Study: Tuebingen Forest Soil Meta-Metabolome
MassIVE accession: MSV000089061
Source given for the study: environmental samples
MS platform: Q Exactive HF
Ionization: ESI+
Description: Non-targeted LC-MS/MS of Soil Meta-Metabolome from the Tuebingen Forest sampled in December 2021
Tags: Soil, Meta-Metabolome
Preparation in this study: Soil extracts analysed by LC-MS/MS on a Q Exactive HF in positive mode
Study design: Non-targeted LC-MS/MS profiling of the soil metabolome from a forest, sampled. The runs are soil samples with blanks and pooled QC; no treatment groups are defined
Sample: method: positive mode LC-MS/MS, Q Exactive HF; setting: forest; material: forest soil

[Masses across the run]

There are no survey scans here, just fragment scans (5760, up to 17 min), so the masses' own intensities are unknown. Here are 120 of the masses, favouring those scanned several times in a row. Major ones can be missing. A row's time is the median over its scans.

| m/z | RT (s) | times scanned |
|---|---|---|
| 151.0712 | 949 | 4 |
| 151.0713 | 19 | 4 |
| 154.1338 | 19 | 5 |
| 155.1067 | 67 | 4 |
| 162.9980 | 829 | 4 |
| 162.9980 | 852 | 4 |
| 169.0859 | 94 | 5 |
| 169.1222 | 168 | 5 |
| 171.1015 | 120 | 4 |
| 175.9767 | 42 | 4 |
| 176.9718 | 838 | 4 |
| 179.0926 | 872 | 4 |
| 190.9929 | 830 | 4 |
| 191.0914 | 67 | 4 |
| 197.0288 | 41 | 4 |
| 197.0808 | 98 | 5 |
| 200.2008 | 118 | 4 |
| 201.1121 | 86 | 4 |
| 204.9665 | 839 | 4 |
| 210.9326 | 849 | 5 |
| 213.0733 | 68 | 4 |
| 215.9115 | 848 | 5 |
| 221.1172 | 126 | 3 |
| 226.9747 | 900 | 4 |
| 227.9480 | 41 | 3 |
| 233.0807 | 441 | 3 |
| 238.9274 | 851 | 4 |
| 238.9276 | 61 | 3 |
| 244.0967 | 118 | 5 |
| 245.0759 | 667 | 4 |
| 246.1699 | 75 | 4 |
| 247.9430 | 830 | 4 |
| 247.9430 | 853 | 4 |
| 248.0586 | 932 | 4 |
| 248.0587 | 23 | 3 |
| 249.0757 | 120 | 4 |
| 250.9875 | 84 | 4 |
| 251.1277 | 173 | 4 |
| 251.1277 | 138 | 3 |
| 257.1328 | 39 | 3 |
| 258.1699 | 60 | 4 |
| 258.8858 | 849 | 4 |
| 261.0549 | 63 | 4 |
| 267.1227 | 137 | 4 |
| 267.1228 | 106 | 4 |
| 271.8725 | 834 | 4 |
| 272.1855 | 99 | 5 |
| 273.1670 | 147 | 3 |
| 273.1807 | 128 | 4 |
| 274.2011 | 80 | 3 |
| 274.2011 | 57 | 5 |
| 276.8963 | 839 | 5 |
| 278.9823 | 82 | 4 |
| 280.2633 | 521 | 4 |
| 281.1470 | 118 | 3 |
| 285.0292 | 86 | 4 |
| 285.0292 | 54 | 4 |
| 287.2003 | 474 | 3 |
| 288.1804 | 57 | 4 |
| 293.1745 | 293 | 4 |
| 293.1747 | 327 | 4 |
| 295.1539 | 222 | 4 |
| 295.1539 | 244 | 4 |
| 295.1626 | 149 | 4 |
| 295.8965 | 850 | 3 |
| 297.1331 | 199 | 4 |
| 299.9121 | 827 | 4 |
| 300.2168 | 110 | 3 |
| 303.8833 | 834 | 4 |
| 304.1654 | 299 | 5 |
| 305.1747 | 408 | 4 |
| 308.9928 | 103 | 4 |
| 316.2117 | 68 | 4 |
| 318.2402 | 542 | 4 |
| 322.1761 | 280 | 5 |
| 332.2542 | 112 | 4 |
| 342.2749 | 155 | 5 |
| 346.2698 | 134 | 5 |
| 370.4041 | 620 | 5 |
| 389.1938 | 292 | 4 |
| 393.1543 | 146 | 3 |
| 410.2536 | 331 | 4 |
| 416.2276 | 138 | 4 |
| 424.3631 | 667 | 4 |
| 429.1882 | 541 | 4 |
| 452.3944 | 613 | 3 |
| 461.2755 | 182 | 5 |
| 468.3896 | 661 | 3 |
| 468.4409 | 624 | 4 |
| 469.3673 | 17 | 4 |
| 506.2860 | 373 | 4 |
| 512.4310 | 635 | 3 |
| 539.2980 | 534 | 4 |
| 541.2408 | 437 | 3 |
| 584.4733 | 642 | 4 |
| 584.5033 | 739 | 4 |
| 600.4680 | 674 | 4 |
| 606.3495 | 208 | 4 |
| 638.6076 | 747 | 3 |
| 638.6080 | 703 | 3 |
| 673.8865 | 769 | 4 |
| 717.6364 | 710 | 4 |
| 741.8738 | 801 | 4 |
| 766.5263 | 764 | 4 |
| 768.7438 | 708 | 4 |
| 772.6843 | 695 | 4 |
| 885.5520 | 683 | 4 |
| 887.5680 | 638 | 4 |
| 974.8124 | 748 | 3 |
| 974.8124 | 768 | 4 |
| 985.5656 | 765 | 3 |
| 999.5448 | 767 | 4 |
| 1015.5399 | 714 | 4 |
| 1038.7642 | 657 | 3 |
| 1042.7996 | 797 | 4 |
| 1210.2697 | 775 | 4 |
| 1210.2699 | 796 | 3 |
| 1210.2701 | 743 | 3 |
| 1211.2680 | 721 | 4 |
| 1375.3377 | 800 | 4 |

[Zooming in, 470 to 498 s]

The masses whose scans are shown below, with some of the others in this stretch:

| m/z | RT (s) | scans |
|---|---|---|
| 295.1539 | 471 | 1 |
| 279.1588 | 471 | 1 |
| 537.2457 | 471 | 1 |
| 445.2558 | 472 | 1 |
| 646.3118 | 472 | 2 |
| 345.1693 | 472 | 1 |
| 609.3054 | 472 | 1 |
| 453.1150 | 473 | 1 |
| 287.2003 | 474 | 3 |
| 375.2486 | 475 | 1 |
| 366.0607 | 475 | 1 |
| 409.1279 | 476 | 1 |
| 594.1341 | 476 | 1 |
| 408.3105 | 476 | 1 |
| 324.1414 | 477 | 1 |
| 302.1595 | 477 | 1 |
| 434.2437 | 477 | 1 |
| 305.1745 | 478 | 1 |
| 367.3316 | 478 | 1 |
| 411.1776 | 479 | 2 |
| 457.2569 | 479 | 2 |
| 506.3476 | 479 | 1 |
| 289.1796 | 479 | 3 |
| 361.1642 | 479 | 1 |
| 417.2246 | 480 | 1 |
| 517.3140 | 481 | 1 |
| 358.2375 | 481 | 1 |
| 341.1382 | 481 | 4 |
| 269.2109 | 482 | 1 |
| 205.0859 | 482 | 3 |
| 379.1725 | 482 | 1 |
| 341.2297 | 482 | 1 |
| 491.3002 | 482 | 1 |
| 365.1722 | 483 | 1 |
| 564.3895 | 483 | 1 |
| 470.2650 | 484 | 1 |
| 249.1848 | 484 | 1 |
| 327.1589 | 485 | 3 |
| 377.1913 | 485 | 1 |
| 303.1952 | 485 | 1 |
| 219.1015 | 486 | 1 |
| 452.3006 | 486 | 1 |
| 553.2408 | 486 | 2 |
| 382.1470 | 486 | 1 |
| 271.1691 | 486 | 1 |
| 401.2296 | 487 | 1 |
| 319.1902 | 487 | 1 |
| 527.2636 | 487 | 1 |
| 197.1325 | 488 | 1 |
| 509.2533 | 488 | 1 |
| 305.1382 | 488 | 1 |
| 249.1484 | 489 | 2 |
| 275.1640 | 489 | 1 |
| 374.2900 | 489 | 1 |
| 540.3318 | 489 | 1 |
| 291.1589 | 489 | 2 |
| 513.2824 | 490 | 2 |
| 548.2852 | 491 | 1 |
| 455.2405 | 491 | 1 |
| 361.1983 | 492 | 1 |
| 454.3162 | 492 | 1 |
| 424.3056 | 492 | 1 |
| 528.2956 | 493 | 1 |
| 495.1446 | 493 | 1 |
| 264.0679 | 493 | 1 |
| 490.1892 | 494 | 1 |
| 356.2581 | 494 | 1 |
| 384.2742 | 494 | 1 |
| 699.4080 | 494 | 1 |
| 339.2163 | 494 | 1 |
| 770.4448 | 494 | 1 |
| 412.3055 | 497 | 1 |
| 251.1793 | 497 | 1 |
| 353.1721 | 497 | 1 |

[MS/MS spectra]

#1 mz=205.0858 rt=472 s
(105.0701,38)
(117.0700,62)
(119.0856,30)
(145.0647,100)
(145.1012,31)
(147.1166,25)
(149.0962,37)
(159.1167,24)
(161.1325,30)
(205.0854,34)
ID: Ion formula C12H13O3+; adduct and structure open.
Fragment ions:
  105.0701 C8H9+
  117.0700 C9H9+
  119.0856 C9H11+
  145.0647 C10H9O+
  205.0854 C12H13O3+ precursor

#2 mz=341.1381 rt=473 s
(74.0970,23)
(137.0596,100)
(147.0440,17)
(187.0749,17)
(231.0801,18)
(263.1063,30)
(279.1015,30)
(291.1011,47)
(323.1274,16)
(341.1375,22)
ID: Ion formula C20H21O5+; adduct and structure open.
Fragment ions:
  137.0596 C8H9O2+
  147.0440 C9H7O2+
  187.0749 C12H11O2+
  231.0801 C17H11O+
  263.1063 C18H15O2+
  279.1015 C18H15O3+
  341.1375 C20H21O5+ precursor

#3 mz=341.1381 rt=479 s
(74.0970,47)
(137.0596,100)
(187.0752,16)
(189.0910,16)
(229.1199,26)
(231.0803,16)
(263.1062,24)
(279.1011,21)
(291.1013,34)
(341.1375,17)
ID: Ion formula C20H21O5+; adduct and structure open.
Structure candidates, most likely first:
  pinoresinol, COc1cc(C2OCC3C(c4ccc(O)c(OC)c4)OCC23)ccc1O as [M+H-H2O]+ 23%
  COc1cc(C2OCC3C(c4ccc5c(c4)CO5)OCC23)ccc1O as [M+H]+ 3%
  something else 74%
Fragment ions:
  137.0596 C8H9O2+
  187.0752 C12H11O2+
  189.0910 C12H13O2+
  231.0803 C17H11O+
  291.1013 C19H15O3+
  341.1375 C20H21O5+ precursor

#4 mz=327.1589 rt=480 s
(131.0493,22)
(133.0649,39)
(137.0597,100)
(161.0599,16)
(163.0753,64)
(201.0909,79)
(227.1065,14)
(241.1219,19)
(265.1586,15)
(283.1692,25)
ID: Ion formula C20H23O4+; adduct and structure open.
Fragment ions:
  131.0493 C9H7O+
  133.0649 C9H9O+
  137.0597 C8H9O2+
  161.0599 C10H9O2+
  163.0753 C10H11O2+
  201.0909 C13H13O2+
  227.1065 C15H15O2+
  241.1219 C16H17O2+
  265.1586 C19H21O+
  283.1692 C19H23O2+

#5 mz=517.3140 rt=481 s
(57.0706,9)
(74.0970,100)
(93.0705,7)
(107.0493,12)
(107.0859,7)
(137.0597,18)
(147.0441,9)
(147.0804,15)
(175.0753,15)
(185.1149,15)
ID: Tentative composition C30H45O7+. Much of the strong signal is not assigned to this ion.

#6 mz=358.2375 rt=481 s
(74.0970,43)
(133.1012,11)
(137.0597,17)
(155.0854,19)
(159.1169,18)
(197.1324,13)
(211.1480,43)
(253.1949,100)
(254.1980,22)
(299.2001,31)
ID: Level 3: related to the [M+CH3CN+H]+ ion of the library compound, C=CC1(C)C=C2C(O)CC3C(C)(C(=O)O)CCCC3(C)C2CC1, with -H2 (-2.0157 Da). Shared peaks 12, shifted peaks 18. Ion C22H32NO3+, neutral C20H28O3. The formula is firmer than the structure.
Fragment ions:
  155.0854 C12H11+
  197.1324 C15H17+
  211.1480 C16H19+
  253.1949 C19H25+

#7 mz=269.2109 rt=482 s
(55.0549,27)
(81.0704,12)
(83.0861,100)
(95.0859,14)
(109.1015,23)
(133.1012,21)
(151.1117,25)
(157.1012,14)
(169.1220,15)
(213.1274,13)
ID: Ion formula C16H29O3+; adduct and structure open.
Fragment ions:
  55.0549 C4H7+
  81.0704 C6H9+
  83.0861 C6H11+
  95.0859 C7H11+
  109.1015 C8H13+
  151.1117 C10H15O+
  169.1220 C10H17O2+

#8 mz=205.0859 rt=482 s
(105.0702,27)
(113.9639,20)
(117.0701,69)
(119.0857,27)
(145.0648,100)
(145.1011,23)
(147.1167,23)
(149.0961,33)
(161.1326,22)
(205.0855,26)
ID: Ion formula C12H13O3+; adduct and structure open.
Fragment ions:
  105.0702 C8H9+
  117.0701 C9H9+
  119.0857 C9H11+
  145.0648 C10H9O+
  205.0855 C12H13O3+ precursor

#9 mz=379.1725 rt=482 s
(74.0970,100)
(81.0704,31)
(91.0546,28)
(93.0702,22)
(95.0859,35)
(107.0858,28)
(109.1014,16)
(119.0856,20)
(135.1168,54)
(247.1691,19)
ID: Small ions: 135.1168 C10H15+, 119.0856 C9H11+, 109.1014 C8H13+, 107.0858 C8H11+, 95.0859 C7H11+, 93.0702 C7H9+, 91.0546 C7H7+, 81.0704 C6H9+, 74.0970 C4H12N+.

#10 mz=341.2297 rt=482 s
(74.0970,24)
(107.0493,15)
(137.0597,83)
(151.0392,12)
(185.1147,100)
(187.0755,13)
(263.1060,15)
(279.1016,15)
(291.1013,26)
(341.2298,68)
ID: Small ions: 107.0493 C7H7O+, 74.0970 C4H12N+.

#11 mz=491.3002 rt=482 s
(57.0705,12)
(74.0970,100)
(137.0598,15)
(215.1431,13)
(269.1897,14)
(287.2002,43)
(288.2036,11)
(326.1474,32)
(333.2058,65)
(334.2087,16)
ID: Small ions: 74.0970 C4H12N+, 57.0705 C4H9+.

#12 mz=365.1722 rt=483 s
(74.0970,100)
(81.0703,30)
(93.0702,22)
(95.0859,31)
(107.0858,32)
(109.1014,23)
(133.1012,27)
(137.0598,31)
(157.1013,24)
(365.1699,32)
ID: C21H26NaO4+; most likely C21H26O4 as [M+Na]+. No structure assigned. This ion alone may not settle the call.
Fragment ions:
  81.0703 C6H9+
  93.0702 C7H9+
  95.0859 C7H11+
  107.0858 C8H11+
  109.1014 C8H13+
  137.0598 C8H9O2+
  157.1013 C12H13+
  365.1699 C21H26NaO4+ precursor

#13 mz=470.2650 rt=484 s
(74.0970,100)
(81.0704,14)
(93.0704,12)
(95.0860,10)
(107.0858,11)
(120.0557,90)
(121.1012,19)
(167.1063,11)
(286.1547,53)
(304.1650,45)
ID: Small ions: 120.0557 C6H6N3+, 107.0858 C8H11+, 95.0860 C7H11+, 93.0704 C7H9+, 81.0704 C6H9+, 74.0970 C4H12N+.

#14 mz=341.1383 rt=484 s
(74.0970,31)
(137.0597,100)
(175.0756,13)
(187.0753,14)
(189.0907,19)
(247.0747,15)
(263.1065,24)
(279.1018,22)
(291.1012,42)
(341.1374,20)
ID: Ion formula C20H21O5+; adduct and structure open.
Structure candidates, most likely first:
  pinoresinol, COc1cc(C2OCC3C(c4ccc(O)c(OC)c4)OCC23)ccc1O as [M+H-H2O]+ 23%
  COc1cc(C2OCC3C(c4ccc5c(c4)CO5)OCC23)ccc1O as [M+H]+ 3%
  something else 74%
Fragment ions:
  137.0597 C8H9O2+
  175.0756 C11H11O2+
  187.0753 C12H11O2+
  189.0907 C12H13O2+
  263.1065 C18H15O2+
  279.1018 C18H15O3+
  341.1374 C20H21O5+ precursor

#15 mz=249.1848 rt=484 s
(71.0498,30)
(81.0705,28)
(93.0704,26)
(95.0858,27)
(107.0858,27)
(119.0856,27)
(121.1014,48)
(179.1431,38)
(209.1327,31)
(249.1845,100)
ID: Ion formula C16H25O2+; adduct and structure open.
Fragment ions:
  71.0498 C4H7O+
  81.0705 C6H9+
  93.0704 C7H9+
  95.0858 C7H11+
  107.0858 C8H11+
  119.0856 C9H11+
  179.1431 C12H19O+
  249.1845 C16H25O2+ precursor

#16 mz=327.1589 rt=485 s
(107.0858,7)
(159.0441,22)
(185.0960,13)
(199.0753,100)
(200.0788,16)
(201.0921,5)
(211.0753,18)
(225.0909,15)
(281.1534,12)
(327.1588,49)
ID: Ion formula C20H23O4+; adduct and structure open.
Fragment ions:
  107.0858 C8H11+
  159.0441 C10H7O2+
  185.0960 C13H13O+
  199.0753 C13H11O2+
  201.0921 C13H13O2+
  211.0753 C14H11O2+
  225.0909 C15H13O2+
  281.1534 C19H21O2+
  327.1588 C20H23O4+ precursor

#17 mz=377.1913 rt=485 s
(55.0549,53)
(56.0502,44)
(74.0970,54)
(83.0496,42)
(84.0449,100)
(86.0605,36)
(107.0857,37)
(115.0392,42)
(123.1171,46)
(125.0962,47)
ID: Small ions: 125.0962 C8H13O+, 123.1171 C9H15+, 115.0392 C5H7O3+, 107.0857 C8H11+, 86.0605 C4H8NO+, 84.0449 C4H6NO+, 83.0496 C5H7O+, 74.0970 C4H12N+.

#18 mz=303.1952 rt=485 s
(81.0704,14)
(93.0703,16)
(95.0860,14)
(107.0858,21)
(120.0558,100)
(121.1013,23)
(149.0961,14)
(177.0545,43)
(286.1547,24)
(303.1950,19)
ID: Ion formula C19H27O3+; adduct and structure open.
Fragment ions:
  81.0704 C6H9+
  93.0703 C7H9+
  95.0860 C7H11+
  107.0858 C8H11+
  177.0545 C10H9O3+
  303.1950 C19H27O3+ precursor

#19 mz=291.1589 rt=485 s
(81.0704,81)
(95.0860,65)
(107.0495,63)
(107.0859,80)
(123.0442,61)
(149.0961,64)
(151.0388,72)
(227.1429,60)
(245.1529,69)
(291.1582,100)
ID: Ion formula C17H23O4+; adduct and structure open.
Fragment ions:
  81.0704 C6H9+
  95.0860 C7H11+
  107.0495 C7H7O+
  107.0859 C8H11+
  123.0442 C7H7O2+
  151.0388 C8H7O3+
  227.1429 C16H19O+
  291.1582 C17H23O4+ precursor

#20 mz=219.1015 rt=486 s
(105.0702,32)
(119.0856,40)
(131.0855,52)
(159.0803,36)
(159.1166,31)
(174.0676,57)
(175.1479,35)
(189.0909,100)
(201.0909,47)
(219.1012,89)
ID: Ion formula C13H15O3+; adduct and structure open.
Fragment ions:
  105.0702 C8H9+
  119.0856 C9H11+
  159.0803 C11H11O+
  174.0676 C11H10O2+•
  189.0909 C12H13O2+
  201.0909 C13H13O2+
  219.1012 C13H15O3+ precursor

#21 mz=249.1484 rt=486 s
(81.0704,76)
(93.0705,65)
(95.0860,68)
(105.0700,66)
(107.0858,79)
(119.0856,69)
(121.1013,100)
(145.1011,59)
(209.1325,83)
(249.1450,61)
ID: Ion formula C15H21O3+; adduct and structure open.
Fragment ions:
  81.0704 C6H9+
  93.0705 C7H9+
  95.0860 C7H11+
  105.0700 C8H9+
  107.0858 C8H11+
  119.0856 C9H11+

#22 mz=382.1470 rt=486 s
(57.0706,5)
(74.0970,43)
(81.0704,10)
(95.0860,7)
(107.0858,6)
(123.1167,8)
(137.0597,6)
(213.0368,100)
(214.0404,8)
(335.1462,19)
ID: Tentative formulas, best first: C22H24NO3S+, score 0.72; C16H25NNaO8+, score 0.24. If right, neutral C22H23NO3S, [M+H]+. If C22H24NO3S+: assigned ions: 213.0368 C13H9OS+, 137.0597 C8H9O2+, 123.1167 C9H15+, 107.0858 C8H11+, 95.0860 C7H11+, 81.0704 C6H9+, 74.0970 C4H12N+, 57.0706 C4H9+.

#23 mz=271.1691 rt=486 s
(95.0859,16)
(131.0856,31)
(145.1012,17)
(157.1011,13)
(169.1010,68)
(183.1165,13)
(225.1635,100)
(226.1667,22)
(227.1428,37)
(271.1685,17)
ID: Ion formula C18H23O2+; adduct and structure open.
Fragment ions:
  95.0859 C7H11+
  157.1011 C12H13+
  169.1010 C13H13+
  183.1165 C14H15+
  225.1635 C17H21+
  227.1428 C16H19O+
  271.1685 C18H23O2+ precursor

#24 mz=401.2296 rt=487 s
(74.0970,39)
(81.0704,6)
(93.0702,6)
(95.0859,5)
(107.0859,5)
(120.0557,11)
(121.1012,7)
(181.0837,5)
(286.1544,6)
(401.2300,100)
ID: Tentative composition C22H34NaO5+. This ion alone may not settle the call.
Fragment ions:
  81.0704 C6H9+
  93.0702 C7H9+
  95.0859 C7H11+
  107.0859 C8H11+
  181.0837 C8H14NaO3+
  286.1544 C16H23NaO3+•
  401.2300 C22H34NaO5+ precursor

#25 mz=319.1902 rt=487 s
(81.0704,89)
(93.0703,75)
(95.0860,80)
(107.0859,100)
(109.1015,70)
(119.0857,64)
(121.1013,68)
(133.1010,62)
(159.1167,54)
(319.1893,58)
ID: Ion formula C19H27O4+; adduct and structure open.
Fragment ions:
  81.0704 C6H9+
  93.0703 C7H9+
  95.0860 C7H11+
  107.0859 C8H11+
  109.1015 C8H13+
  119.0857 C9H11+
  319.1893 C19H27O4+ precursor

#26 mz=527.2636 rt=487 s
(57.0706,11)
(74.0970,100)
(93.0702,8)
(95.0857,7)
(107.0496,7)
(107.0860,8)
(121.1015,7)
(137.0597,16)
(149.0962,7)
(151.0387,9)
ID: Small ions: 107.0860 C8H11+, 107.0496 C7H7O+, 95.0857 C7H11+, 93.0702 C7H9+, 74.0970 C4H12N+.

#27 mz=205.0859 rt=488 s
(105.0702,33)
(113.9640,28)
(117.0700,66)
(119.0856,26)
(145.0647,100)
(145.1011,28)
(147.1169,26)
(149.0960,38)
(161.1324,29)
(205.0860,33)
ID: Ion formula C12H13O3+; adduct and structure open.
Fragment ions:
  105.0702 C8H9+
  117.0700 C9H9+
  119.0856 C9H11+
  145.0647 C10H9O+
  205.0860 C12H13O3+ precursor

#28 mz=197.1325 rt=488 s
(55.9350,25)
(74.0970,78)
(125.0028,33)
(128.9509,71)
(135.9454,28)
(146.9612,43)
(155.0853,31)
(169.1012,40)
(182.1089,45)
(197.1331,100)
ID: Ion formula C15H17+; adduct and structure open. This scan alone may not settle the call.

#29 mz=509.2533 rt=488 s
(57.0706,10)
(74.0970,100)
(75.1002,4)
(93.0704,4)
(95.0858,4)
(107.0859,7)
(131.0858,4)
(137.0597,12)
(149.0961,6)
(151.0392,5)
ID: Small ions: 107.0859 C8H11+, 74.0970 C4H12N+.

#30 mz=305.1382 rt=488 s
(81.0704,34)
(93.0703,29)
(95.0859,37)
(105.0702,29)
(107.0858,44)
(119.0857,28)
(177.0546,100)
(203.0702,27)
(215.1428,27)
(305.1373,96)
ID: Ion formula C17H21O5+; adduct and structure open.
Fragment ions:
  81.0704 C6H9+
  93.0703 C7H9+
  95.0859 C7H11+
  105.0702 C8H9+
  107.0858 C8H11+
  119.0857 C9H11+
  177.0546 C10H9O3+
  203.0702 C12H11O3+
  215.1428 C15H19O+
  305.1373 C17H21O5+ precursor

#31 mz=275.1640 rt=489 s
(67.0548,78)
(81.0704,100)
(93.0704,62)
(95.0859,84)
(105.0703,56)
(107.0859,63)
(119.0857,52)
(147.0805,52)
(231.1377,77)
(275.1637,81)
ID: Ion formula C17H23O3+; adduct and structure open.
Fragment ions:
  67.0548 C5H7+
  81.0704 C6H9+
  93.0704 C7H9+
  95.0859 C7H11+
  105.0703 C8H9+
  107.0859 C8H11+
  119.0857 C9H11+
  231.1377 C15H19O2+
  275.1637 C17H23O3+ precursor

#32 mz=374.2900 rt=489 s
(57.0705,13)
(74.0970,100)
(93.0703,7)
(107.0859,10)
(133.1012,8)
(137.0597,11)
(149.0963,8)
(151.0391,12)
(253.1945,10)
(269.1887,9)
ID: Tentative composition C20H40NO5+.
Fragment ions:
  57.0705 C4H9+
  74.0970 C4H12N+
  93.0703 C7H9+
  107.0859 C8H11+
  137.0597 C8H9O2+
  151.0391 C8H7O3+

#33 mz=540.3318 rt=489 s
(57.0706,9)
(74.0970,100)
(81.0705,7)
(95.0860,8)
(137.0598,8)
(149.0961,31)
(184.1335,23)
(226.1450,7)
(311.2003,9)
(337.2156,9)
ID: Tentative composition C32H46NO6+. This ion alone may not settle the call.
Fragment ions:
  57.0706 C4H9+
  74.0970 C4H12N+
  81.0705 C6H9+
  95.0860 C7H11+
  137.0598 C8H9O2+
  184.1335 C10H18NO2+
  226.1450 C12H20NO3+
  311.2003 C21H27O2+

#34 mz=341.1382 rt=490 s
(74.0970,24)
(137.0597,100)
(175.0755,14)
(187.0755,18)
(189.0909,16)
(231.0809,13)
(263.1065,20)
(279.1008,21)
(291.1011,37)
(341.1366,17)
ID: Ion formula C20H21O5+; adduct and structure open.
Structure candidates, most likely first:
  pinoresinol, COc1cc(C2OCC3C(c4ccc(O)c(OC)c4)OCC23)ccc1O as [M+H-H2O]+ 23%
  COc1cc(C2OCC3C(c4ccc5c(c4)CO5)OCC23)ccc1O as [M+H]+ 3%
  something else 74%
Fragment ions:
  137.0597 C8H9O2+
  175.0755 C11H11O2+
  187.0755 C12H11O2+
  189.0909 C12H13O2+
  231.0809 C17H11O+
  263.1065 C18H15O2+
  341.1366 C20H21O5+ precursor

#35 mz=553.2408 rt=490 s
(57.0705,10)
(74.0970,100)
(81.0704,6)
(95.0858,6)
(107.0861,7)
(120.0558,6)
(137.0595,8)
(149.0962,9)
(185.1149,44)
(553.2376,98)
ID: Small ions: 120.0558 C6H6N3+, 107.0861 C8H11+, 95.0858 C7H11+, 81.0704 C6H9+, 74.0970 C4H12N+, 57.0705 C4H9+.

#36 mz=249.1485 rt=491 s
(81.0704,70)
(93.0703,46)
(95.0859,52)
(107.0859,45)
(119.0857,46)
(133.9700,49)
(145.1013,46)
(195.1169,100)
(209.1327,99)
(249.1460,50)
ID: Ion formula C15H21O3+; adduct and structure open.
Fragment ions:
  81.0704 C6H9+
  93.0703 C7H9+
  95.0859 C7H11+
  107.0859 C8H11+
  119.0857 C9H11+
  195.1169 C15H15+

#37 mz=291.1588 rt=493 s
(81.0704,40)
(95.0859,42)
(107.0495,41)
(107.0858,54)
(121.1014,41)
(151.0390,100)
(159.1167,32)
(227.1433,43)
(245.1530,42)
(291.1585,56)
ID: Ion formula C17H23O4+; adduct and structure open.
Fragment ions:
  81.0704 C6H9+
  95.0859 C7H11+
  107.0495 C7H7O+
  107.0858 C8H11+
  151.0390 C8H7O3+
  227.1433 C16H19O+
  291.1585 C17H23O4+ precursor

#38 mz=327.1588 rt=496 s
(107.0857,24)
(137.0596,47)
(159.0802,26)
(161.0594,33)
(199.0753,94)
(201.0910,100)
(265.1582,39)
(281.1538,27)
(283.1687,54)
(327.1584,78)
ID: Ion formula C20H23O4+; adduct and structure open.
Fragment ions:
  107.0857 C8H11+
  137.0596 C8H9O2+
  159.0802 C11H11O+
  161.0594 C10H9O2+
  199.0753 C13H11O2+
  201.0910 C13H13O2+
  281.1538 C19H21O2+
  327.1584 C20H23O4+ precursor

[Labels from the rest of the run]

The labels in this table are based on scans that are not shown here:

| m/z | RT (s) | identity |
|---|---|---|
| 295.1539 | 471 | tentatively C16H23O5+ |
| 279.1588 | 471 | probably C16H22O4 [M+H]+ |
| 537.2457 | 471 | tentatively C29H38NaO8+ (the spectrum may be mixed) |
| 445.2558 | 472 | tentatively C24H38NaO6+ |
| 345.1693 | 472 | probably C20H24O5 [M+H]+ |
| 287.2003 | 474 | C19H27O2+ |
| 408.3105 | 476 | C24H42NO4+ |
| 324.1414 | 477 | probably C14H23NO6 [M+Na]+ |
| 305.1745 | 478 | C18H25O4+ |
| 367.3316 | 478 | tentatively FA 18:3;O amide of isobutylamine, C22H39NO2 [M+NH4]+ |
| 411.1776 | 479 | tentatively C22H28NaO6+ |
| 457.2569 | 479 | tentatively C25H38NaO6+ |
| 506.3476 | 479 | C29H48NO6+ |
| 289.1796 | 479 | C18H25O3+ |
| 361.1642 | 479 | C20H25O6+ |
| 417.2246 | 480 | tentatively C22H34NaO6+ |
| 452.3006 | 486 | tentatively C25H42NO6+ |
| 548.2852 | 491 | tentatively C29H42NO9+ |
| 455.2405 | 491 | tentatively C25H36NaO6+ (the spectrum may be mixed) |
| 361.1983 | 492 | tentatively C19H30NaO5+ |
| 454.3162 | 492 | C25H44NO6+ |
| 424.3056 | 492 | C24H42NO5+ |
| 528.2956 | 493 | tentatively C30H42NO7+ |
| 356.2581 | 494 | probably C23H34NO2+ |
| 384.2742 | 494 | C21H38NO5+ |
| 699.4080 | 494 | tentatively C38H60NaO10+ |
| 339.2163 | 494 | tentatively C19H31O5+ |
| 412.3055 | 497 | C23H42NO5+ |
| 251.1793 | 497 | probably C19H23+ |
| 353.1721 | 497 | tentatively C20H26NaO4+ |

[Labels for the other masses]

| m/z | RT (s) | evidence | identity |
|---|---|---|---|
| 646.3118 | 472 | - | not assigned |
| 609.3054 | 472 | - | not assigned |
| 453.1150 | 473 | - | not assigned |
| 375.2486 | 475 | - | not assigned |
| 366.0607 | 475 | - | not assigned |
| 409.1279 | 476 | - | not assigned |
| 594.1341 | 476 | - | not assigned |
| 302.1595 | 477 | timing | probably [M+H]+ of the molecule that gives 324.1414 (C14H23NO6) |
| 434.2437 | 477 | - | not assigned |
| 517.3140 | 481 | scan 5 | tentatively C30H45O7+ (the spectrum may be mixed) |
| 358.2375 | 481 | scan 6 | probably C20H28O3 [M+CH3CN+H]+ |
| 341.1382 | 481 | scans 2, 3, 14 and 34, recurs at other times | C20H21O5+ (perhaps background, or a peak's tail) |
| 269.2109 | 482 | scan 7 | C16H29O3+ |
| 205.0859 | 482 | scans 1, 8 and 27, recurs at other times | C12H13O3+ (perhaps background, or a peak's tail) |
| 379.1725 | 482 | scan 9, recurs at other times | not assigned (perhaps background, or a peak's tail) |
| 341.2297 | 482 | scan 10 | not assigned |
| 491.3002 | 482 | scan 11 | not assigned |
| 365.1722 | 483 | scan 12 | probably C21H26O4 [M+Na]+ |
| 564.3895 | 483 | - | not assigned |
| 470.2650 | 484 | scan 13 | not assigned |
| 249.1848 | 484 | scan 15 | C16H25O2+ |
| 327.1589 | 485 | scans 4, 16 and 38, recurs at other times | C20H23O4+ (perhaps background, or a peak's tail) |
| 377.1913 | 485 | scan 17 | not assigned |
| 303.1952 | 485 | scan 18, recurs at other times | C19H27O3+ (perhaps background, or a peak's tail) |
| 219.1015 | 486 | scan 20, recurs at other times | C13H15O3+ (perhaps background, or a peak's tail) |
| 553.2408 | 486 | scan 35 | not assigned |
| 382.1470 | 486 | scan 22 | not assigned |
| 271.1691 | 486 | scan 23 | C18H23O2+ |
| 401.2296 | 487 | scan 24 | tentatively C22H34NaO5+ |
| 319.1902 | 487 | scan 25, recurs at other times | C19H27O4+ (perhaps background, or a peak's tail) |
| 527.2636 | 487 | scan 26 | not assigned |
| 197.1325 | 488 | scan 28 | probably C15H17+ |
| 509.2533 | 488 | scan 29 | not assigned |
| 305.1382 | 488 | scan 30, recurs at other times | C17H21O5+ (perhaps background, or a peak's tail) |
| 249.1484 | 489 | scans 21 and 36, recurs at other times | C15H21O3+ (perhaps background, or a peak's tail) |
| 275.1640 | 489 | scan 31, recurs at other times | C17H23O3+ (perhaps background, or a peak's tail) |
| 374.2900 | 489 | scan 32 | tentatively C20H40NO5+ |
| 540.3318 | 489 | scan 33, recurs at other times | tentatively C32H46NO6+ (perhaps background, or a peak's tail) |
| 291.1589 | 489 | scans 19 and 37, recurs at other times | C17H23O4+ (perhaps background, or a peak's tail) |
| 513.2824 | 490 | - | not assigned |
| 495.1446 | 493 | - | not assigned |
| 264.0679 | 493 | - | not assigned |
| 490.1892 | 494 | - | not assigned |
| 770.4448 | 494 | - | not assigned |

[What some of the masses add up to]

- At 477 s, 2 masses probably come from one molecule, C14H23NO6: 324.1414 [M+Na]+ and 302.1595 [M+H]+.